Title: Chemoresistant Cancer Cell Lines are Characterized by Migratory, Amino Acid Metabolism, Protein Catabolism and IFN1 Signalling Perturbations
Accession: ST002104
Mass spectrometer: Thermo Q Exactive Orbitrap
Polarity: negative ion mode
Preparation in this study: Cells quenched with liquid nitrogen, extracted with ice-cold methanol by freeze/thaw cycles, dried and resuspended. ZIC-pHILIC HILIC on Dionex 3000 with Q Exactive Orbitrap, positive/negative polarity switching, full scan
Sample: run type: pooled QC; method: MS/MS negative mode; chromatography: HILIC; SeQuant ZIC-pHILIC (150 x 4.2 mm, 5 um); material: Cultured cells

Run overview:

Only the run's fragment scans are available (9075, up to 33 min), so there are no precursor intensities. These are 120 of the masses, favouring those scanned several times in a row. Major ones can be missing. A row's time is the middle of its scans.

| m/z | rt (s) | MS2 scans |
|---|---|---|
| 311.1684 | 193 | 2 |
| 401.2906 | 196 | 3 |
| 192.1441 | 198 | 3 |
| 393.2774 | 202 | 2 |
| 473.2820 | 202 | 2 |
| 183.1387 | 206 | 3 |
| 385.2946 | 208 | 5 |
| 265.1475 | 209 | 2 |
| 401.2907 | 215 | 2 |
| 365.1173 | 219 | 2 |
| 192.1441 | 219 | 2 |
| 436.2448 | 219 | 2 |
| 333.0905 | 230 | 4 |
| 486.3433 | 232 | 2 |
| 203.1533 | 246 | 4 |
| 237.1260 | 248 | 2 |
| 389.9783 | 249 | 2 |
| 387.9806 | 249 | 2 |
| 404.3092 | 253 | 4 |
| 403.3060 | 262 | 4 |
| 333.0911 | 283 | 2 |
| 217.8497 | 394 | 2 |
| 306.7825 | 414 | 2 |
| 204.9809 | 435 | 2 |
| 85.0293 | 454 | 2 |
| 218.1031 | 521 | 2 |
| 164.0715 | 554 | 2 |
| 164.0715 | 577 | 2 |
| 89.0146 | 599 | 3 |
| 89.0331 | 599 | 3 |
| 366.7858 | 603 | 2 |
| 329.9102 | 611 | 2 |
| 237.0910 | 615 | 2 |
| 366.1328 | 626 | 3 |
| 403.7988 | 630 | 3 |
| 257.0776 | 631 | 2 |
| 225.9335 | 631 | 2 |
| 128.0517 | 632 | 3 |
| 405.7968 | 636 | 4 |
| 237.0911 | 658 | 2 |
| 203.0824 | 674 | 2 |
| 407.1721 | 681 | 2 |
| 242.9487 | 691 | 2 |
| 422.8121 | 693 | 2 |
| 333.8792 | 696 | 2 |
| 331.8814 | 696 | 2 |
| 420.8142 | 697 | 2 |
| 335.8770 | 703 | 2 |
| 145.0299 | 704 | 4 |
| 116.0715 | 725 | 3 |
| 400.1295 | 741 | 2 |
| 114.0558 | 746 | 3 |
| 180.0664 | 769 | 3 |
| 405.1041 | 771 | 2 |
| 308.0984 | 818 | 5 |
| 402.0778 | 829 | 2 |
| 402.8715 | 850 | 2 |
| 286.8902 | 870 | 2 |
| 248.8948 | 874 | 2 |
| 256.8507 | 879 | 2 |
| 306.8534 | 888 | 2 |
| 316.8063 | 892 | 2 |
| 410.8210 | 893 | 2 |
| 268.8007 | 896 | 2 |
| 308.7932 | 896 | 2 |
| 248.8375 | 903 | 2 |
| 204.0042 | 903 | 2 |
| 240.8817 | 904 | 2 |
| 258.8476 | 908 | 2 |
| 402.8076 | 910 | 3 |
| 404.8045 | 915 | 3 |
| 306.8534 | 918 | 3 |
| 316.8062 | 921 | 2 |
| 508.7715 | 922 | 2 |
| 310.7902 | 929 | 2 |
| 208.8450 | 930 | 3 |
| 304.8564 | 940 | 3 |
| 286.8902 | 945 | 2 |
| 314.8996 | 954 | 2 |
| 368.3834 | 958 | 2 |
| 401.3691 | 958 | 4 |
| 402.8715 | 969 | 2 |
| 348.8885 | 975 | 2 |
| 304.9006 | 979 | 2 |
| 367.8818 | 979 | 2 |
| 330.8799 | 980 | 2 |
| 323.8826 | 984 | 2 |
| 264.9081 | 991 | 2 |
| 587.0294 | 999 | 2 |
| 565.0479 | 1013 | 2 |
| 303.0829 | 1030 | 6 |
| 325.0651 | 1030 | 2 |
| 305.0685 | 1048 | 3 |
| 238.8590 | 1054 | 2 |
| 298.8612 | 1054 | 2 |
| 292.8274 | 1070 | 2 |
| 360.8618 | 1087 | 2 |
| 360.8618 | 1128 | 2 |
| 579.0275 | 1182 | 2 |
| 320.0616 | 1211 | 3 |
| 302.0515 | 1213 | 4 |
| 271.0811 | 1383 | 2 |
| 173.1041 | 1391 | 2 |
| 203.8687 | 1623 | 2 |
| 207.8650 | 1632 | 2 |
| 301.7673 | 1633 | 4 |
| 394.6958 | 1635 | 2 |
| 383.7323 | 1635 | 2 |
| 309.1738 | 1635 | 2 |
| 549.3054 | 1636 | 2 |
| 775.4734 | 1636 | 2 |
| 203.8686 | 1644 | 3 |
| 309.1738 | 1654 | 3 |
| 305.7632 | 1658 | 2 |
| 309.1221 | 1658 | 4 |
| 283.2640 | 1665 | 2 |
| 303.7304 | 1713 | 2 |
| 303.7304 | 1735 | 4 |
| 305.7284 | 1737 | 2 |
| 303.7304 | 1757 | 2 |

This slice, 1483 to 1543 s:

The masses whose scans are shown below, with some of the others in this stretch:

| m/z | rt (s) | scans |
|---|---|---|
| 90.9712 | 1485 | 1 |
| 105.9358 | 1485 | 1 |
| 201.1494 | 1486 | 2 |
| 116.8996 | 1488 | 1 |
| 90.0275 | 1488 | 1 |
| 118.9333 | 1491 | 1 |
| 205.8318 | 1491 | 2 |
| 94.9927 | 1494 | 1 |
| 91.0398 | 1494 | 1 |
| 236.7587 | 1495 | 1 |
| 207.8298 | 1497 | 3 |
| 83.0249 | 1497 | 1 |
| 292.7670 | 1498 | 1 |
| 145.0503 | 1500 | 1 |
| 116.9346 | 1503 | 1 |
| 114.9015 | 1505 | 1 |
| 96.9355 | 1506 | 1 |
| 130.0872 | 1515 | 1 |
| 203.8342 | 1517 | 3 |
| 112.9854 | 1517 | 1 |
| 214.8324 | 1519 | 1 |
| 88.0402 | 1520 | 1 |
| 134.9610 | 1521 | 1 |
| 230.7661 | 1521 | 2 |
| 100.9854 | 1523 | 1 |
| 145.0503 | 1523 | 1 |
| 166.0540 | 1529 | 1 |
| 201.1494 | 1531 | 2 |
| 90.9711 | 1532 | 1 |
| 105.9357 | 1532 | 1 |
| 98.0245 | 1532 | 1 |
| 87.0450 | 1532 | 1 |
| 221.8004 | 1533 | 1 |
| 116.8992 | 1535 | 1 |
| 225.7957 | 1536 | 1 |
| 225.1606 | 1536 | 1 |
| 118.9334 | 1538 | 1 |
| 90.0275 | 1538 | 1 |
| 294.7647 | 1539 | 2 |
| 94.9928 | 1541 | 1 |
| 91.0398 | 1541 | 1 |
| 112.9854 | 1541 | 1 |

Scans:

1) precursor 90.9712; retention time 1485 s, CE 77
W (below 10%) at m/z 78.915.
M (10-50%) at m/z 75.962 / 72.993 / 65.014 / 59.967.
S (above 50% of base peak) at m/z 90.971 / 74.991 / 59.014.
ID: No confident match or formula.

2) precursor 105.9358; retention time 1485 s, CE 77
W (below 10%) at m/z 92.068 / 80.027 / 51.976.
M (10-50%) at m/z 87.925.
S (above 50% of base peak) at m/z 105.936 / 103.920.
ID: Likely inorganic or metal-containing ion. Estimated probability 0.65.

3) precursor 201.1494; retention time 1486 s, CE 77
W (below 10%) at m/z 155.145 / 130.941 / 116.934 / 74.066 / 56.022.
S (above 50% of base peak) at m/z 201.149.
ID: Ion formula C11H21O3-; adduct and structure open. This scan alone may not settle the call.

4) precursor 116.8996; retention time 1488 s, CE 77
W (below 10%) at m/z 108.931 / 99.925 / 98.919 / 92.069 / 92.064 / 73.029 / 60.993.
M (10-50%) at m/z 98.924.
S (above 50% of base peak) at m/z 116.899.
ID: Likely inorganic or metal-containing ion. Estimated probability 0.80.

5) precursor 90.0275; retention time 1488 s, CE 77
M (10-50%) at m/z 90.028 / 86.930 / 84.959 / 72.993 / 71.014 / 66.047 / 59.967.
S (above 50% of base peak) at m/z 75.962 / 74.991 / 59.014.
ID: Unassigned.

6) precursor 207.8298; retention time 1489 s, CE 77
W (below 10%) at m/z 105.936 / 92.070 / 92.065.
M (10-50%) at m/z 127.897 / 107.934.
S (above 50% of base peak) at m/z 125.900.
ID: Likely inorganic or metal-containing ion. Estimated probability 0.80.

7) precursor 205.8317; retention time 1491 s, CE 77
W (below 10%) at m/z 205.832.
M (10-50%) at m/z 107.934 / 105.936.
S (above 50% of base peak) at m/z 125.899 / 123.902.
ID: Likely inorganic or metal-containing ion. Estimated probability 0.80.

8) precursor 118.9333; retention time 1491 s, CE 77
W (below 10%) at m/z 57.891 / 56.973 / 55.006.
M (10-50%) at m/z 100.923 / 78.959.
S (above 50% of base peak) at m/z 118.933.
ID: Likely inorganic or metal-containing ion. Estimated probability 0.65.

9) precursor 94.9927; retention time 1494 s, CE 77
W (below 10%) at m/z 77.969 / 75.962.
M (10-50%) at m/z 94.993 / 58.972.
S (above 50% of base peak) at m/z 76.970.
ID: Likely inorganic or metal-containing ion. Estimated probability 0.80. The spectrum may be mixed.

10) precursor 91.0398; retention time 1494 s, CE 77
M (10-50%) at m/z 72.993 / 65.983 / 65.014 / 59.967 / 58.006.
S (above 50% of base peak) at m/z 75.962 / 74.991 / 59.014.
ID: Tentative composition C3H7O3-. The spectrum may be mixed.

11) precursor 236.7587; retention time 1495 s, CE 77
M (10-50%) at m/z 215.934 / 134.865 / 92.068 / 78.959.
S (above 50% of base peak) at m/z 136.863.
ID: Likely inorganic or metal-containing ion. Estimated probability 0.80.

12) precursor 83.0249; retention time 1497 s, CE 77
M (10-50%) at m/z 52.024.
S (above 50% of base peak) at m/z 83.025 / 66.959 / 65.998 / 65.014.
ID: Ion C3H3N2O-, likely [M-H]- of C3H4N2O; structure open. Estimated probability 0.86.
Peak assignments: 65.014 C3HN2- (loss of H2O); 65.998 C3NO- (loss of NH3); 83.025 C3H3N2O- precursor
Possible structures for C3H4N2O [M-H]- (probability): Cyanoacetamide, N#CCC(N)=O: 0.34; 1,3-Dihydroimidazol-2-one, O=c1[nH]cc[nH]1: 0.03; not listed: 0.63

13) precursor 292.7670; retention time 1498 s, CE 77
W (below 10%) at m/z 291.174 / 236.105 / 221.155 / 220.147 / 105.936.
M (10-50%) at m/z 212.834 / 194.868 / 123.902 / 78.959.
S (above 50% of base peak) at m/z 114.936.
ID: Likely inorganic or metal-containing ion. Estimated probability 0.80.

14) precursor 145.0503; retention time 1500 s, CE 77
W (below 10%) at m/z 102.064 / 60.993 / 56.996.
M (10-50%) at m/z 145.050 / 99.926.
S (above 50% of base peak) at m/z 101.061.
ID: Ion formula C6H9O4-; adduct and structure open. Estimated probability 1.00.
Peak assignments: 60.993 CHO3- (loss of C5H8O); 101.061 C5H9O2- (loss of CO2); 145.050 C6H9O4- precursor

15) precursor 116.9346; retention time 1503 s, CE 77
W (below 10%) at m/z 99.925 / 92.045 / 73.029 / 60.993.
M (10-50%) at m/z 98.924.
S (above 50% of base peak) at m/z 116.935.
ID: Likely inorganic or metal-containing ion. Estimated probability 0.80. The spectrum may be mixed.

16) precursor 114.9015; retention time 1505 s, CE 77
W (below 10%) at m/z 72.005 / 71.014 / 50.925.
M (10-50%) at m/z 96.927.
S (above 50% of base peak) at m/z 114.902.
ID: Likely inorganic or metal-containing ion. Estimated probability 0.65. The spectrum may be mixed.

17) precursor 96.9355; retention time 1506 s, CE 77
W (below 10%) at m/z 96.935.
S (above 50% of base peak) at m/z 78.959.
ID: Likely inorganic or metal-containing ion. Estimated probability 0.80. The spectrum may be mixed.

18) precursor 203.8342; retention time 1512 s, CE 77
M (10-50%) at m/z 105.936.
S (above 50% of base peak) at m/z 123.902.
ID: Likely inorganic or metal-containing ion. Estimated probability 0.80.

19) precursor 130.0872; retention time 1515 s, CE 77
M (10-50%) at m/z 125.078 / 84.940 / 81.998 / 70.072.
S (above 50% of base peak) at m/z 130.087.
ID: Ion formula C6H12NO2-; adduct and structure open.

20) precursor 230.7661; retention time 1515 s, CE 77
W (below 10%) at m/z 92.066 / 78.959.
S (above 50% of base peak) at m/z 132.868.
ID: Likely inorganic or metal-containing ion. Estimated probability 0.80.

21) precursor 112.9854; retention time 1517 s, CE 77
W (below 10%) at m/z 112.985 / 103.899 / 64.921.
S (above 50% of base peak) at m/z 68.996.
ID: Tentatively Trifluoroacetic acid, O=C(O)C(F)(F)F (C2HF3O2, [M-H]-). Estimated probability 0.60. Likely class: Carboxylic acids and derivatives.
Peak assignments: 68.996 CF3- (loss of CO2); 112.985 C2F3O2- precursor
Possible structures for C2HF3O2 [M-H]- (probability): Trifluoroacetic acid, O=C(O)C(F)(F)F: 0.60; 2,2-difluoro-2-hydroxyacetyl fluoride, O=C(F)C(O)(F)F: 0.07; 3,3,4-trifluorodioxetane, FC1OOC1(F)F: 0.04; not listed: 0.29

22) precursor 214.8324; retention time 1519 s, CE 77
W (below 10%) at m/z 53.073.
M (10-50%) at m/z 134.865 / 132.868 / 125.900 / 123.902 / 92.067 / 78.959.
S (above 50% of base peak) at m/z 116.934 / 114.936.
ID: Likely inorganic or metal-containing ion. Estimated probability 0.80.

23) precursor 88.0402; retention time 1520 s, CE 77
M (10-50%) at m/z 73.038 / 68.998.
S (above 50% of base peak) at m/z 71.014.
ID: Ion C3H6NO2-, likely [M-H]- of C3H7NO2; structure open. Estimated probability 0.90.
Peak assignments: 71.014 C3H3O2- (loss of NH3)
Possible structures for C3H7NO2 [M-H]- (probability): Lactamide, CC(O)C(N)=O: 0.30; Alanine, CC(N)C(=O)O: 0.07; not listed: 0.63

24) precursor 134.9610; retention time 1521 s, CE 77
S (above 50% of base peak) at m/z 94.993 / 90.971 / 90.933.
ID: Likely inorganic or metal-containing ion. Estimated probability 0.80. The spectrum may be mixed.

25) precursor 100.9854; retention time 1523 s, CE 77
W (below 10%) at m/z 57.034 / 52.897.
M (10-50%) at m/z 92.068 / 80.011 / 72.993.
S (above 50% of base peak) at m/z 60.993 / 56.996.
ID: Mass differences fit CO2 to 56.996.

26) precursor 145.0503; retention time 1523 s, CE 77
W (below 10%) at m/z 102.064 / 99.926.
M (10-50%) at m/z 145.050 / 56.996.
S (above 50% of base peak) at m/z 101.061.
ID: Ion formula C6H9O4-; adduct and structure open. Estimated probability 1.00.
Peak assignments: 101.061 C5H9O2- (loss of CO2); 145.050 C6H9O4- precursor

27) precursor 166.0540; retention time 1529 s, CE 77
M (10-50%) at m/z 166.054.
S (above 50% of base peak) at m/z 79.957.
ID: Ion C5H12NO3S-, likely [M-H]- of C5H13NO3S; structure open. Estimated probability 0.83.

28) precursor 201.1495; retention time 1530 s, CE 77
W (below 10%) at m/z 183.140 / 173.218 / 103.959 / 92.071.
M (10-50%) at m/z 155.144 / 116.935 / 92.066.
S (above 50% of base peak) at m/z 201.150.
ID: Tentative composition C11H21O3-.

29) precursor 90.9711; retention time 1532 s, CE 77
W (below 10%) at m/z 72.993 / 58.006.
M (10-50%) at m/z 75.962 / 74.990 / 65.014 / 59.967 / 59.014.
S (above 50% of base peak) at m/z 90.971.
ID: Unassigned.

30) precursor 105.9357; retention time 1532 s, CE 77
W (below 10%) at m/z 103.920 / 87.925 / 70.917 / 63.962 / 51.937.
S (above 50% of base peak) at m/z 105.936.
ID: Likely inorganic or metal-containing ion. Estimated probability 0.65.

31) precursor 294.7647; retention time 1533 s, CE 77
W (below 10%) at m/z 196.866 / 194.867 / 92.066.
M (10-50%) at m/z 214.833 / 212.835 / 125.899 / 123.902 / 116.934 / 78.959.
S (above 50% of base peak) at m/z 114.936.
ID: Likely inorganic or metal-containing ion. Estimated probability 0.80.

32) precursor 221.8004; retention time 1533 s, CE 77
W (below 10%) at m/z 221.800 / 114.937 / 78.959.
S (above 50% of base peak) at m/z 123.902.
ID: Likely inorganic or metal-containing ion. Estimated probability 0.80.

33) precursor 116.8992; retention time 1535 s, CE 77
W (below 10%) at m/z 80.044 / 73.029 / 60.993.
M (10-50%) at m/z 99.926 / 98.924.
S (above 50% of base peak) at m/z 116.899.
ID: Likely inorganic or metal-containing ion. Estimated probability 0.80. The spectrum may be mixed.

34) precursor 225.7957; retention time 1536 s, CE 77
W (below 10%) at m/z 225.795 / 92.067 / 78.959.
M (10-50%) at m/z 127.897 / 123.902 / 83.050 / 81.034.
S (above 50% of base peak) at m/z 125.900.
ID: Unassigned.

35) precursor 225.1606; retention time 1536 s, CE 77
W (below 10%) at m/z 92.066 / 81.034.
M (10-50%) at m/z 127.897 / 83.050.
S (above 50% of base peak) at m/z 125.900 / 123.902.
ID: No annotation. The spectrum may be mixed.

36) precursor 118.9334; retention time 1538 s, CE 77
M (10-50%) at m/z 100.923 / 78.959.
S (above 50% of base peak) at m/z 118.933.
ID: Likely inorganic or metal-containing ion. Estimated probability 0.80.

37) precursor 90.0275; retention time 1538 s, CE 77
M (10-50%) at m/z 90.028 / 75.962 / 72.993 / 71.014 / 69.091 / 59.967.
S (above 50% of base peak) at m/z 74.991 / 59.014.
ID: Unknown.

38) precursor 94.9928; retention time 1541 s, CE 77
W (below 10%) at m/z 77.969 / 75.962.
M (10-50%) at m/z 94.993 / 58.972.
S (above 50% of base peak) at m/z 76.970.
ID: Likely inorganic or metal-containing ion. Estimated probability 0.80. The spectrum may be mixed.

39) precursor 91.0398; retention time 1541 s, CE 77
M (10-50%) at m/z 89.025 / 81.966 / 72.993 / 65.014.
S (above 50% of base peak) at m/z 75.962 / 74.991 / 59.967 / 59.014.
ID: Tentative composition C3H7O3-. The spectrum may be mixed.

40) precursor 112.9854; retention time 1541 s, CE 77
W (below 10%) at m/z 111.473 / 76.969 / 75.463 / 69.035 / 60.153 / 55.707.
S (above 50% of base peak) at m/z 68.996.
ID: Tentatively Trifluoroacetic acid, O=C(O)C(F)(F)F (C2HF3O2, [M-H]-). Estimated probability 0.69. Likely class: Carboxylic acids and derivatives.
Peak assignments: 68.996 CF3- (loss of CO2)
Possible structures for C2HF3O2 [M-H]- (probability): Trifluoroacetic acid, O=C(O)C(F)(F)F: 0.69; 2,2-difluoro-2-hydroxyacetyl fluoride, O=C(F)C(O)(F)F: 0.05; not listed: 0.26

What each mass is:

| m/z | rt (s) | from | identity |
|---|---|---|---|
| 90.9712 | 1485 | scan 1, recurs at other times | unassigned (perhaps background, or a peak's tail) |
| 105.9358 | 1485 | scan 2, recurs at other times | probably an inorganic or metal-containing ion (perhaps background, or a peak's tail) |
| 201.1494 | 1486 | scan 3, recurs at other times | probably C11H21O3- (perhaps background, or a peak's tail) |
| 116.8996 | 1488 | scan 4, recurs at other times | probably an inorganic or metal-containing ion (perhaps background, or a peak's tail) |
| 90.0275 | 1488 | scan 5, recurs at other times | unassigned (perhaps background, or a peak's tail) |
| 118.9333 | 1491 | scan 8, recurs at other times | probably an inorganic or metal-containing ion (perhaps background, or a peak's tail) |
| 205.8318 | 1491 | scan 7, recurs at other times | probably an inorganic or metal-containing ion (perhaps background, or a peak's tail) |
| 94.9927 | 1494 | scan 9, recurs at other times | probably an inorganic or metal-containing ion (perhaps background, or a peak's tail) |
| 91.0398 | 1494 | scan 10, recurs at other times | tentatively C3H7O3- (the spectrum may be mixed) (perhaps background, or a peak's tail) |
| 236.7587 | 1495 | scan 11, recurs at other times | probably an inorganic or metal-containing ion (perhaps background, or a peak's tail) |
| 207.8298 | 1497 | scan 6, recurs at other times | probably an inorganic or metal-containing ion (perhaps background, or a peak's tail) |
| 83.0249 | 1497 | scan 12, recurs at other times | probably C3H4N2O [M-H]- (perhaps background, or a peak's tail) |
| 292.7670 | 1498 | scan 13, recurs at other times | probably an inorganic or metal-containing ion (perhaps background, or a peak's tail) |
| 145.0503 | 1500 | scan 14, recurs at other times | C6H9O4- (perhaps background, or a peak's tail) |
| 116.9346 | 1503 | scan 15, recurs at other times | probably an inorganic or metal-containing ion (perhaps background, or a peak's tail) |
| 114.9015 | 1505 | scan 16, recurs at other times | probably an inorganic or metal-containing ion (perhaps background, or a peak's tail) |
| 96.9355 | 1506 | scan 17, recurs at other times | probably an inorganic or metal-containing ion (perhaps background, or a peak's tail) |
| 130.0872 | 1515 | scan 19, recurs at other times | probably C6H12NO2- (perhaps background, or a peak's tail) |
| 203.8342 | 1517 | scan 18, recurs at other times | probably an inorganic or metal-containing ion (perhaps background, or a peak's tail) |
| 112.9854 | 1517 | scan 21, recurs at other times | tentatively Trifluoroacetic acid, C2HF3O2 [M-H]-, usually a lab contaminant (perhaps background, or a peak's tail) |
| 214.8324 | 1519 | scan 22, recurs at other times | probably an inorganic or metal-containing ion (perhaps background, or a peak's tail) |
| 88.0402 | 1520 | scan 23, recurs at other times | probably C3H7NO2 [M-H]- (perhaps background, or a peak's tail) |
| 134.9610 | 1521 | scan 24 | probably an inorganic or metal-containing ion |
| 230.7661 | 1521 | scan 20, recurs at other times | probably an inorganic or metal-containing ion (perhaps background, or a peak's tail) |
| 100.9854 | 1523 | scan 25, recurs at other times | unassigned (perhaps background, or a peak's tail) |
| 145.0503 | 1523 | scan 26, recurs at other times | C6H9O4- (perhaps background, or a peak's tail) |
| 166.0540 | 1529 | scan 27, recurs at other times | probably C5H13NO3S [M-H]- (perhaps background, or a peak's tail) |
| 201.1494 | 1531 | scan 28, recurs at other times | tentatively C11H21O3- (perhaps background, or a peak's tail) |
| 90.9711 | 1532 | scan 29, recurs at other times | unassigned (perhaps background, or a peak's tail) |
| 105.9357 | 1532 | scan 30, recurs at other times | probably an inorganic or metal-containing ion (perhaps background, or a peak's tail) |
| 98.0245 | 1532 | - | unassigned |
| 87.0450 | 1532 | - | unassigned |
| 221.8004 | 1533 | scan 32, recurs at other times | probably an inorganic or metal-containing ion (perhaps background, or a peak's tail) |
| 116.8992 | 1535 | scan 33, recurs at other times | probably an inorganic or metal-containing ion (perhaps background, or a peak's tail) |
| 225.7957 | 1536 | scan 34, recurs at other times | unassigned (perhaps background, or a peak's tail) |
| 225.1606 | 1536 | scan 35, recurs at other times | unassigned (perhaps background, or a peak's tail) |
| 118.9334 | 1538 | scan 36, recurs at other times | probably an inorganic or metal-containing ion (perhaps background, or a peak's tail) |
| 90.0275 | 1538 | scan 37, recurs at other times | unassigned (perhaps background, or a peak's tail) |
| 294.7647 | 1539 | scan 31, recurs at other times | probably an inorganic or metal-containing ion (perhaps background, or a peak's tail) |
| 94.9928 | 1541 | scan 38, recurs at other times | probably an inorganic or metal-containing ion (perhaps background, or a peak's tail) |
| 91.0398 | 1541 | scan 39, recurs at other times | tentatively C3H7O3- (the spectrum may be mixed) (perhaps background, or a peak's tail) |
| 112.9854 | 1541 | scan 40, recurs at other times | tentatively Trifluoroacetic acid, C2HF3O2 [M-H]-, usually a lab contaminant (perhaps background, or a peak's tail) |